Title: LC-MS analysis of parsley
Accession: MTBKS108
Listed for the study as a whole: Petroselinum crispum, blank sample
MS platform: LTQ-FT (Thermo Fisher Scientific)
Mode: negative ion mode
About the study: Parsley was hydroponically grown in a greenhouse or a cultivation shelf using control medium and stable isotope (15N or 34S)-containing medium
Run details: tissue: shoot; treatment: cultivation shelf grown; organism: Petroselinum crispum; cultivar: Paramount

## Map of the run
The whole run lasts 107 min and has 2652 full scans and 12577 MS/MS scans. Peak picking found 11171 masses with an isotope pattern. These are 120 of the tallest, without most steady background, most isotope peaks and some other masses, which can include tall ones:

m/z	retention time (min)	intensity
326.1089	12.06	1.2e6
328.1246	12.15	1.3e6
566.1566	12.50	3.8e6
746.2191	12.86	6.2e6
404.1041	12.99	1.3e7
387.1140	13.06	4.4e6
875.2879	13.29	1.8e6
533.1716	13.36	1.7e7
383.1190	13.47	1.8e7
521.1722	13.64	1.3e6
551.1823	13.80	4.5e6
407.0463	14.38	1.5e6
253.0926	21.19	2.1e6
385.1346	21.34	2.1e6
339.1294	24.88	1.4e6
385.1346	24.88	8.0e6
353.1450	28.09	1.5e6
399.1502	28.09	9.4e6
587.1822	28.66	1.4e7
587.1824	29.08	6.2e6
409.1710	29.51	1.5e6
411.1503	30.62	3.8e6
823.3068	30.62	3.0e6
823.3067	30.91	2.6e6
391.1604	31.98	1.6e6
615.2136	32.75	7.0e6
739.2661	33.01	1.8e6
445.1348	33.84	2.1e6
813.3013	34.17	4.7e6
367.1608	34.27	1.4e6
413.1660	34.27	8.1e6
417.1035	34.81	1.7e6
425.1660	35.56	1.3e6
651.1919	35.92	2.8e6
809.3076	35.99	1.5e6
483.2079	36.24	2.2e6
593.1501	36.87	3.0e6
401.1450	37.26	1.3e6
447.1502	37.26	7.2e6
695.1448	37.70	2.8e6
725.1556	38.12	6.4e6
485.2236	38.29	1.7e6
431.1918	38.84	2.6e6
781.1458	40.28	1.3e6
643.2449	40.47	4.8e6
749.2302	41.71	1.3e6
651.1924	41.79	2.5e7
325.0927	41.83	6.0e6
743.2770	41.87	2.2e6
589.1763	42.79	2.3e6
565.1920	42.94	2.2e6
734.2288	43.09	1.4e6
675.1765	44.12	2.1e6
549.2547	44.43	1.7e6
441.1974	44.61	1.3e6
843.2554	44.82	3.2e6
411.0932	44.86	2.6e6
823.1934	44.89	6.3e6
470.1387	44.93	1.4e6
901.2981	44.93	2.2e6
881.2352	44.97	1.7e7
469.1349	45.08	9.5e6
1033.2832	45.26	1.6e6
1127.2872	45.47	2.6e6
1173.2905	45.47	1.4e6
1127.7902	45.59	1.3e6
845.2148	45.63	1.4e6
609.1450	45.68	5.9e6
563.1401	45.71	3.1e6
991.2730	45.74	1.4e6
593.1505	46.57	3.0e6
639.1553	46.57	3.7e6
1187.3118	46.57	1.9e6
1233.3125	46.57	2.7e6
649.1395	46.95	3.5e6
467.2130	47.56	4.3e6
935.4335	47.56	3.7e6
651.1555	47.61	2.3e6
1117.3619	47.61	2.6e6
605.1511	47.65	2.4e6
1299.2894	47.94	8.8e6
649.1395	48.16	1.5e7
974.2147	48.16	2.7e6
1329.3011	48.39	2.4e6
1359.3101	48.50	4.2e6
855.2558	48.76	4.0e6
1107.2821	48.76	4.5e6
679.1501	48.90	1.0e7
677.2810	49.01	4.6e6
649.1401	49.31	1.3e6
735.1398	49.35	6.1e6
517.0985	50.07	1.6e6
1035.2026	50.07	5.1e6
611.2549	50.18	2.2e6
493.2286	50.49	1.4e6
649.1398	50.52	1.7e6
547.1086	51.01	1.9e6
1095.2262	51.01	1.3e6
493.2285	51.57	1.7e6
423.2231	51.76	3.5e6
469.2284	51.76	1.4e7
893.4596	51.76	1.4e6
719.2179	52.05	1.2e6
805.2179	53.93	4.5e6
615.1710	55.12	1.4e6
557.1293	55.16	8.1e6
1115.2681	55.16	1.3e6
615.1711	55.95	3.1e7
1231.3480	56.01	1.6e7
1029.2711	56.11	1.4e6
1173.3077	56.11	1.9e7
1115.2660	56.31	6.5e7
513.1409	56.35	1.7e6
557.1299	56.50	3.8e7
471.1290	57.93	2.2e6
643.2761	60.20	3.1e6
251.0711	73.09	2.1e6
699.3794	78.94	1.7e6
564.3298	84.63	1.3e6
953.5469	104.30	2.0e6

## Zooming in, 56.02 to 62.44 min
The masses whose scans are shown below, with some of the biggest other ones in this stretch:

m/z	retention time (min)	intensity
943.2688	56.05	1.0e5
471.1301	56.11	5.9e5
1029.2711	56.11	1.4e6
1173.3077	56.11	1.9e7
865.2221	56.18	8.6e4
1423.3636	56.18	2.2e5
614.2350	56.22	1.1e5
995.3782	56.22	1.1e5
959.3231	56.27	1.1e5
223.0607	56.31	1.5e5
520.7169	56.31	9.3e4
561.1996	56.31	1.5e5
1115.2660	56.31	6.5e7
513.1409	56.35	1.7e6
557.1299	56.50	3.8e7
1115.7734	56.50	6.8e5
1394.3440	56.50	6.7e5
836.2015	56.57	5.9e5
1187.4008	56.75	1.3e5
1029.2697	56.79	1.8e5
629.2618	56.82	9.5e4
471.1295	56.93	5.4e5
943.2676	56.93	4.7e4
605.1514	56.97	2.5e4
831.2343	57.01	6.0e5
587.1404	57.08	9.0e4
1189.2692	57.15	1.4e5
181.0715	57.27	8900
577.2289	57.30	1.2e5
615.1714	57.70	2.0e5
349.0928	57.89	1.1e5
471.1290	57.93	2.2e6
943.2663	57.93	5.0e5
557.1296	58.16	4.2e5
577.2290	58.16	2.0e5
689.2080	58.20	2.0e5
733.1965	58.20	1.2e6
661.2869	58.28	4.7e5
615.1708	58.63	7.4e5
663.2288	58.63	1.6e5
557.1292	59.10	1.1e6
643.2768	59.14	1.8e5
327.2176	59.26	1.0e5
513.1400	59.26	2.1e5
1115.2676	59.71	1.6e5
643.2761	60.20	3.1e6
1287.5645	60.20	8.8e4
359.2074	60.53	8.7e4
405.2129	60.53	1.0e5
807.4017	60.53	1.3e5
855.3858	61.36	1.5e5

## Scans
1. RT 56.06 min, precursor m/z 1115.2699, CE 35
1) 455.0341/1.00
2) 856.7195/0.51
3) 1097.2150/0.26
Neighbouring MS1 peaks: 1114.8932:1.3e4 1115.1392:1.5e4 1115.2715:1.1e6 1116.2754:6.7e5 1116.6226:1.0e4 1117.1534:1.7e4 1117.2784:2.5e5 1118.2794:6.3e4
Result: Ion formula probably C54H51O26-. This scan alone may not settle the call. Estimated probability 0.71.

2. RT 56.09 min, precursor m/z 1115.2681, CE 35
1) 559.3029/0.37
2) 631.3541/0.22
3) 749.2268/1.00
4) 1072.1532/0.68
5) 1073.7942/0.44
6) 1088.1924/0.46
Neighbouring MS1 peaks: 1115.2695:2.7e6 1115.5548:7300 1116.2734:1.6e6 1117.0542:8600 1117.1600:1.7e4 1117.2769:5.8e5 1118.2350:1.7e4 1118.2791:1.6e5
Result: Ion formula probably C54H51O26-. This scan alone may not settle the call. Some main peaks are unassigned, so the spectrum may be mixed.

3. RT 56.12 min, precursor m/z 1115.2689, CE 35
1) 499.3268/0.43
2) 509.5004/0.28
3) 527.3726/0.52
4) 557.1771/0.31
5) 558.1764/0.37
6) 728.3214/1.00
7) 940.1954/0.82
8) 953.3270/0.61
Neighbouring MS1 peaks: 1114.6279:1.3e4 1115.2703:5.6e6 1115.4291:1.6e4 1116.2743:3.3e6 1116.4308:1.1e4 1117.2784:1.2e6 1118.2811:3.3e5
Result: Ion formula probably C54H51O26-. This scan alone may not settle the call.

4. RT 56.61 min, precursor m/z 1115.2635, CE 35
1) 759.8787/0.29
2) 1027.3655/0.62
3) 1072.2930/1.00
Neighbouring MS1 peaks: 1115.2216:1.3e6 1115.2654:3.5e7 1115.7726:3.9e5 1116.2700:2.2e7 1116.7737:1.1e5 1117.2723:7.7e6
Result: Ion formula probably C54H51O26-. This scan alone may not settle the call. Some main peaks are unassigned, so the spectrum may be mixed.

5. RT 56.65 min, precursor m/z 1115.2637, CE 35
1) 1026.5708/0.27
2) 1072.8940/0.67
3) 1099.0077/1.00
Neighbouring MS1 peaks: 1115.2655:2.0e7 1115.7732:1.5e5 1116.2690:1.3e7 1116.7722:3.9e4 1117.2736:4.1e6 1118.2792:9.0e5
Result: Ion formula probably C54H51O26-. This scan alone may not settle the call. Some main peaks are unassigned, so the spectrum may be mixed.

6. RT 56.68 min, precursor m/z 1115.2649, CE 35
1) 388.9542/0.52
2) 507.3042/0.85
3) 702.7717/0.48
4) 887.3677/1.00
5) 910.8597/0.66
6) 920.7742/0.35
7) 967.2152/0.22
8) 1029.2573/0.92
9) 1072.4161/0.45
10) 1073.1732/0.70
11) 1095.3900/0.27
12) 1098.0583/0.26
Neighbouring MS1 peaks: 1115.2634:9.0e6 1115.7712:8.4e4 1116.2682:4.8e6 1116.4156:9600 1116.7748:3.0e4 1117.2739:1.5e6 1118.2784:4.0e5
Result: Ion formula probably C54H51O26-. This scan alone may not settle the call. Some main peaks are unassigned, so the spectrum may be mixed.

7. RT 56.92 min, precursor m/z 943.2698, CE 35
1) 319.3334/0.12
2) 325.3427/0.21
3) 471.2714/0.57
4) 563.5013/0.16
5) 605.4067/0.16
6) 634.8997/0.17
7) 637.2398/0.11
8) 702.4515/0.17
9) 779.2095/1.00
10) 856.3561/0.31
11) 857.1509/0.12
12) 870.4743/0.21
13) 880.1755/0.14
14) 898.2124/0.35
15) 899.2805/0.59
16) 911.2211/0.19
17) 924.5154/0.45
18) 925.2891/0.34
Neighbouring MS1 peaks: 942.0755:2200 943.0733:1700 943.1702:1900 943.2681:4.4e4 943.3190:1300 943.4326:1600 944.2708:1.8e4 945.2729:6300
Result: Neutral losses: CO2 to 899.2805, C2H7N to 898.2124. Formula: undetermined. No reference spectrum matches.

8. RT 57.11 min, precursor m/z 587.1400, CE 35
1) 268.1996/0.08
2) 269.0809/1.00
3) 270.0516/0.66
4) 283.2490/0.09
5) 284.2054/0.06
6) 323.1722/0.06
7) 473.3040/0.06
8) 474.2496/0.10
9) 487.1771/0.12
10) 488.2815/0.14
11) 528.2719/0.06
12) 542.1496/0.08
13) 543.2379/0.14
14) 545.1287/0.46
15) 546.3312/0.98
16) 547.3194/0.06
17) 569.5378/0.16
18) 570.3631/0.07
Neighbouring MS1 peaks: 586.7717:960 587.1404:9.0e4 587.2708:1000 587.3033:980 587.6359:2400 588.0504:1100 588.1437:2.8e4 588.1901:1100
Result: Ion formula probably C28H27O14-.

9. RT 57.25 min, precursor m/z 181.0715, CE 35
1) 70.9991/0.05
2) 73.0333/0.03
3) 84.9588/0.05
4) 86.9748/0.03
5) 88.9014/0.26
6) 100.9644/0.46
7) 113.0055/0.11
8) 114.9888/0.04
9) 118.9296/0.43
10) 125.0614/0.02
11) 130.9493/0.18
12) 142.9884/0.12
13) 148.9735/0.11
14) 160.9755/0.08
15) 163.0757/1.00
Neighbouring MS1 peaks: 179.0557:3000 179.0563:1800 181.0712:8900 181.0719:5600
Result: Ion formula probably C6H13O6-. Some main peaks are unassigned, so the spectrum may be mixed.

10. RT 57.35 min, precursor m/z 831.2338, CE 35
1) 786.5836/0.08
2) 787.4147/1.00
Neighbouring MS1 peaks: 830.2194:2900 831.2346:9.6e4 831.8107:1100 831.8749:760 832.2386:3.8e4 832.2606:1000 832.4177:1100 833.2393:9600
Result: Ion formula probably C39H43O20-. This scan alone may not settle the call. Some main peaks are unassigned, so the spectrum may be mixed.

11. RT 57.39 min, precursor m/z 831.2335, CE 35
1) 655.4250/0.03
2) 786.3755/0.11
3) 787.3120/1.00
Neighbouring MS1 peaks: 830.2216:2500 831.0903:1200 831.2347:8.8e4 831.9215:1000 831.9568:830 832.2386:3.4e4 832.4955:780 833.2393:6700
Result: Ion formula probably C39H43O20-. This scan alone may not settle the call. Some main peaks are unassigned, so the spectrum may be mixed.

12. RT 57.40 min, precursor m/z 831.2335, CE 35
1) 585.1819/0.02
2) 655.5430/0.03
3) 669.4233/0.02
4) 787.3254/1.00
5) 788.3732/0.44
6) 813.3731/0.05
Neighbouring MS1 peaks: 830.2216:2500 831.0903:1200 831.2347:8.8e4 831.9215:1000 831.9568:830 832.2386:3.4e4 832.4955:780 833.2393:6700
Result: Ion formula probably C39H43O20-. This scan alone may not settle the call. Some main peaks are unassigned, so the spectrum may be mixed.

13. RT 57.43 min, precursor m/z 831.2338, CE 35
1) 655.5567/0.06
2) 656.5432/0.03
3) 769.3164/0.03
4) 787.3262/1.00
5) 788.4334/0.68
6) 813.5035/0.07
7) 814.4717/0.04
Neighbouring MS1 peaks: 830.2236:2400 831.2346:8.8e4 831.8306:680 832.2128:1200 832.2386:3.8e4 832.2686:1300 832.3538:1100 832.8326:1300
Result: Ion formula probably C39H43O20-. This scan alone may not settle the call. Some main peaks are unassigned, so the spectrum may be mixed.

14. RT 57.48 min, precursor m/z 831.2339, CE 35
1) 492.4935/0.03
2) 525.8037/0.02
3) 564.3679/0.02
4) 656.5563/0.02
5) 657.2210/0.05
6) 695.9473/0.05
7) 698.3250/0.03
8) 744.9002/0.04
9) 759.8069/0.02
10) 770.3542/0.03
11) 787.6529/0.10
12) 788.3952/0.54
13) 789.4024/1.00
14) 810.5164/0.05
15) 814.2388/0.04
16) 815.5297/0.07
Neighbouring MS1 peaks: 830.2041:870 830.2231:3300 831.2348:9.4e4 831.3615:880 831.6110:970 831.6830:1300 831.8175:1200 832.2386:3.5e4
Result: Ion formula probably C39H43O20-. This scan alone may not settle the call. Some main peaks are unassigned, so the spectrum may be mixed.

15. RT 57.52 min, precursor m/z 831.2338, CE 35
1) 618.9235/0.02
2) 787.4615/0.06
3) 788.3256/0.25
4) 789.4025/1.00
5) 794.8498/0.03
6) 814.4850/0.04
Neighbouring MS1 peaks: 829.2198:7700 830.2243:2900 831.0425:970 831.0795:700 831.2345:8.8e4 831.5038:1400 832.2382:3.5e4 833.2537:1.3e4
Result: Ion formula probably C39H43O20-. This scan alone may not settle the call. Some main peaks are unassigned, so the spectrum may be mixed.

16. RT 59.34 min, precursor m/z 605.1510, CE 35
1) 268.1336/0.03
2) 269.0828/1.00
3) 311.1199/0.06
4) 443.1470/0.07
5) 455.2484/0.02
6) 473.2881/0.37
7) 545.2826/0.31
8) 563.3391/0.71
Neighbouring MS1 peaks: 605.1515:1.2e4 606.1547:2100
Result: The ion is C28H29O15-. This scan alone may not settle the call. Some main peaks are unassigned, so the spectrum may be mixed.

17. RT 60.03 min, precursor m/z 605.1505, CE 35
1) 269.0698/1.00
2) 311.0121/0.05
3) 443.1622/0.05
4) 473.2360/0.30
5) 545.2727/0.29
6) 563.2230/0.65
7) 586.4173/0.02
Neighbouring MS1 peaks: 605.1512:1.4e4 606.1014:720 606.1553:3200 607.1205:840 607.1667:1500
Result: Ion formula probably C28H29O15-. Some main peaks are unassigned, so the spectrum may be mixed.

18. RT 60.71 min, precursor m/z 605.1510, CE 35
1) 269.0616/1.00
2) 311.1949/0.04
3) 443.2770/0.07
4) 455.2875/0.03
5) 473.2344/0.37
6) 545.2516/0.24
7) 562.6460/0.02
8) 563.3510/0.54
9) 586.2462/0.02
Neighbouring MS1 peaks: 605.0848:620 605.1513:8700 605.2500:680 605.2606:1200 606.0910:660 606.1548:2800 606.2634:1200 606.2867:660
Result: Ion formula probably C28H29O15-. Some main peaks are unassigned, so the spectrum may be mixed.

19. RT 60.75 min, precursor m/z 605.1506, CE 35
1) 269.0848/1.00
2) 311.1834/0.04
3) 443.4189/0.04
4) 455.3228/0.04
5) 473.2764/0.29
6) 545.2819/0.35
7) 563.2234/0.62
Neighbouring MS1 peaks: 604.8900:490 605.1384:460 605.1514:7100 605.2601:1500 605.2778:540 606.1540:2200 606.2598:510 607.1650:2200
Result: Ion formula probably C28H29O15-. This scan alone may not settle the call. Some main peaks are unassigned, so the spectrum may be mixed.

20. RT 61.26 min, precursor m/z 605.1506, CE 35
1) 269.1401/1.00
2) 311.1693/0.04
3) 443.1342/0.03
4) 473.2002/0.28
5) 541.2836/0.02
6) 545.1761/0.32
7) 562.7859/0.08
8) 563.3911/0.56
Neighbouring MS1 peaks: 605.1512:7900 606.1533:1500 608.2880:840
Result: The ion is C28H29O15-. This scan alone may not settle the call. Some main peaks are unassigned, so the spectrum may be mixed.

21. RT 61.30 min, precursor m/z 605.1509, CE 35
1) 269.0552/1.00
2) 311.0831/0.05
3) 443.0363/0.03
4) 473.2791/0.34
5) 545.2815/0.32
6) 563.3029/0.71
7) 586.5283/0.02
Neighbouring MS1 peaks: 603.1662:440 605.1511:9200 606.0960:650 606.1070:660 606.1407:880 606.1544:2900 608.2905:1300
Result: The ion is C28H29O15-. This scan alone may not settle the call. Some main peaks are unassigned, so the spectrum may be mixed.

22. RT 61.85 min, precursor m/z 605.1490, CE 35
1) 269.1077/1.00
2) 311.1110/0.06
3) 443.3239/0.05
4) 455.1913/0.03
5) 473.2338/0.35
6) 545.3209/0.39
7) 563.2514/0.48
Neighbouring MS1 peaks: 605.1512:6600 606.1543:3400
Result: Ion formula probably C28H29O15-. This scan alone may not settle the call. Some main peaks are unassigned, so the spectrum may be mixed.

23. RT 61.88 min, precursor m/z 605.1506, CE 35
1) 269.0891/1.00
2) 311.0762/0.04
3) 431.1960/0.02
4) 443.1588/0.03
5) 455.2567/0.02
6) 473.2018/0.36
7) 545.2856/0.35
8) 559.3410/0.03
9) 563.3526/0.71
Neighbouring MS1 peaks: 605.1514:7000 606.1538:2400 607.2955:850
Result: Ion formula probably C28H29O15-. Some main peaks are unassigned, so the spectrum may be mixed.

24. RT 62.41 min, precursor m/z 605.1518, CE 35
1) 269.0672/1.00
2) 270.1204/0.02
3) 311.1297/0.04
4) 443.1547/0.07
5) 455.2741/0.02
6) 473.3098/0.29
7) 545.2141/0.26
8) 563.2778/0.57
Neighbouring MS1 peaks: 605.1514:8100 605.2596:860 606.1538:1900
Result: Ion formula probably C28H29O15-. Some main peaks are unassigned, so the spectrum may be mixed.

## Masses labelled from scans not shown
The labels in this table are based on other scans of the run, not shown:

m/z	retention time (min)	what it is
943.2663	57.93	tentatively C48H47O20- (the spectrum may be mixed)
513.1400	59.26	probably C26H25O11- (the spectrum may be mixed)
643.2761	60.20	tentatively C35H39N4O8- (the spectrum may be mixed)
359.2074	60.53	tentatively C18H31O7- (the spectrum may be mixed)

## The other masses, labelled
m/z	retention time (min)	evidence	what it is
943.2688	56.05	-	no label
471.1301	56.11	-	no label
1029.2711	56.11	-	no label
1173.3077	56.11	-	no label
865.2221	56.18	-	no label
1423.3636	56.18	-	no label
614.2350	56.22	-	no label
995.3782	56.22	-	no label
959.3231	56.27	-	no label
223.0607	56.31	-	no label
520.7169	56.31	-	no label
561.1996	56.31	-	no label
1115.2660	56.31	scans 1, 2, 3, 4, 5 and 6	tentatively C54H51O26-
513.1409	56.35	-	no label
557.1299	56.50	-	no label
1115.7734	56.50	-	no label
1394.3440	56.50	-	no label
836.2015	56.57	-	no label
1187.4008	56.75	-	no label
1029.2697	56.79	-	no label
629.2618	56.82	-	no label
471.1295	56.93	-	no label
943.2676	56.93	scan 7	no label
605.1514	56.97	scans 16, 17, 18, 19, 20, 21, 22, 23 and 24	probably C28H29O15- (the spectrum may be mixed)
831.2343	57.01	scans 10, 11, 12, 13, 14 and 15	tentatively C39H43O20- (the spectrum may be mixed)
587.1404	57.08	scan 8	tentatively C28H27O14-
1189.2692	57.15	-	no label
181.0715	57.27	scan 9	tentatively C6H13O6- (the spectrum may be mixed)
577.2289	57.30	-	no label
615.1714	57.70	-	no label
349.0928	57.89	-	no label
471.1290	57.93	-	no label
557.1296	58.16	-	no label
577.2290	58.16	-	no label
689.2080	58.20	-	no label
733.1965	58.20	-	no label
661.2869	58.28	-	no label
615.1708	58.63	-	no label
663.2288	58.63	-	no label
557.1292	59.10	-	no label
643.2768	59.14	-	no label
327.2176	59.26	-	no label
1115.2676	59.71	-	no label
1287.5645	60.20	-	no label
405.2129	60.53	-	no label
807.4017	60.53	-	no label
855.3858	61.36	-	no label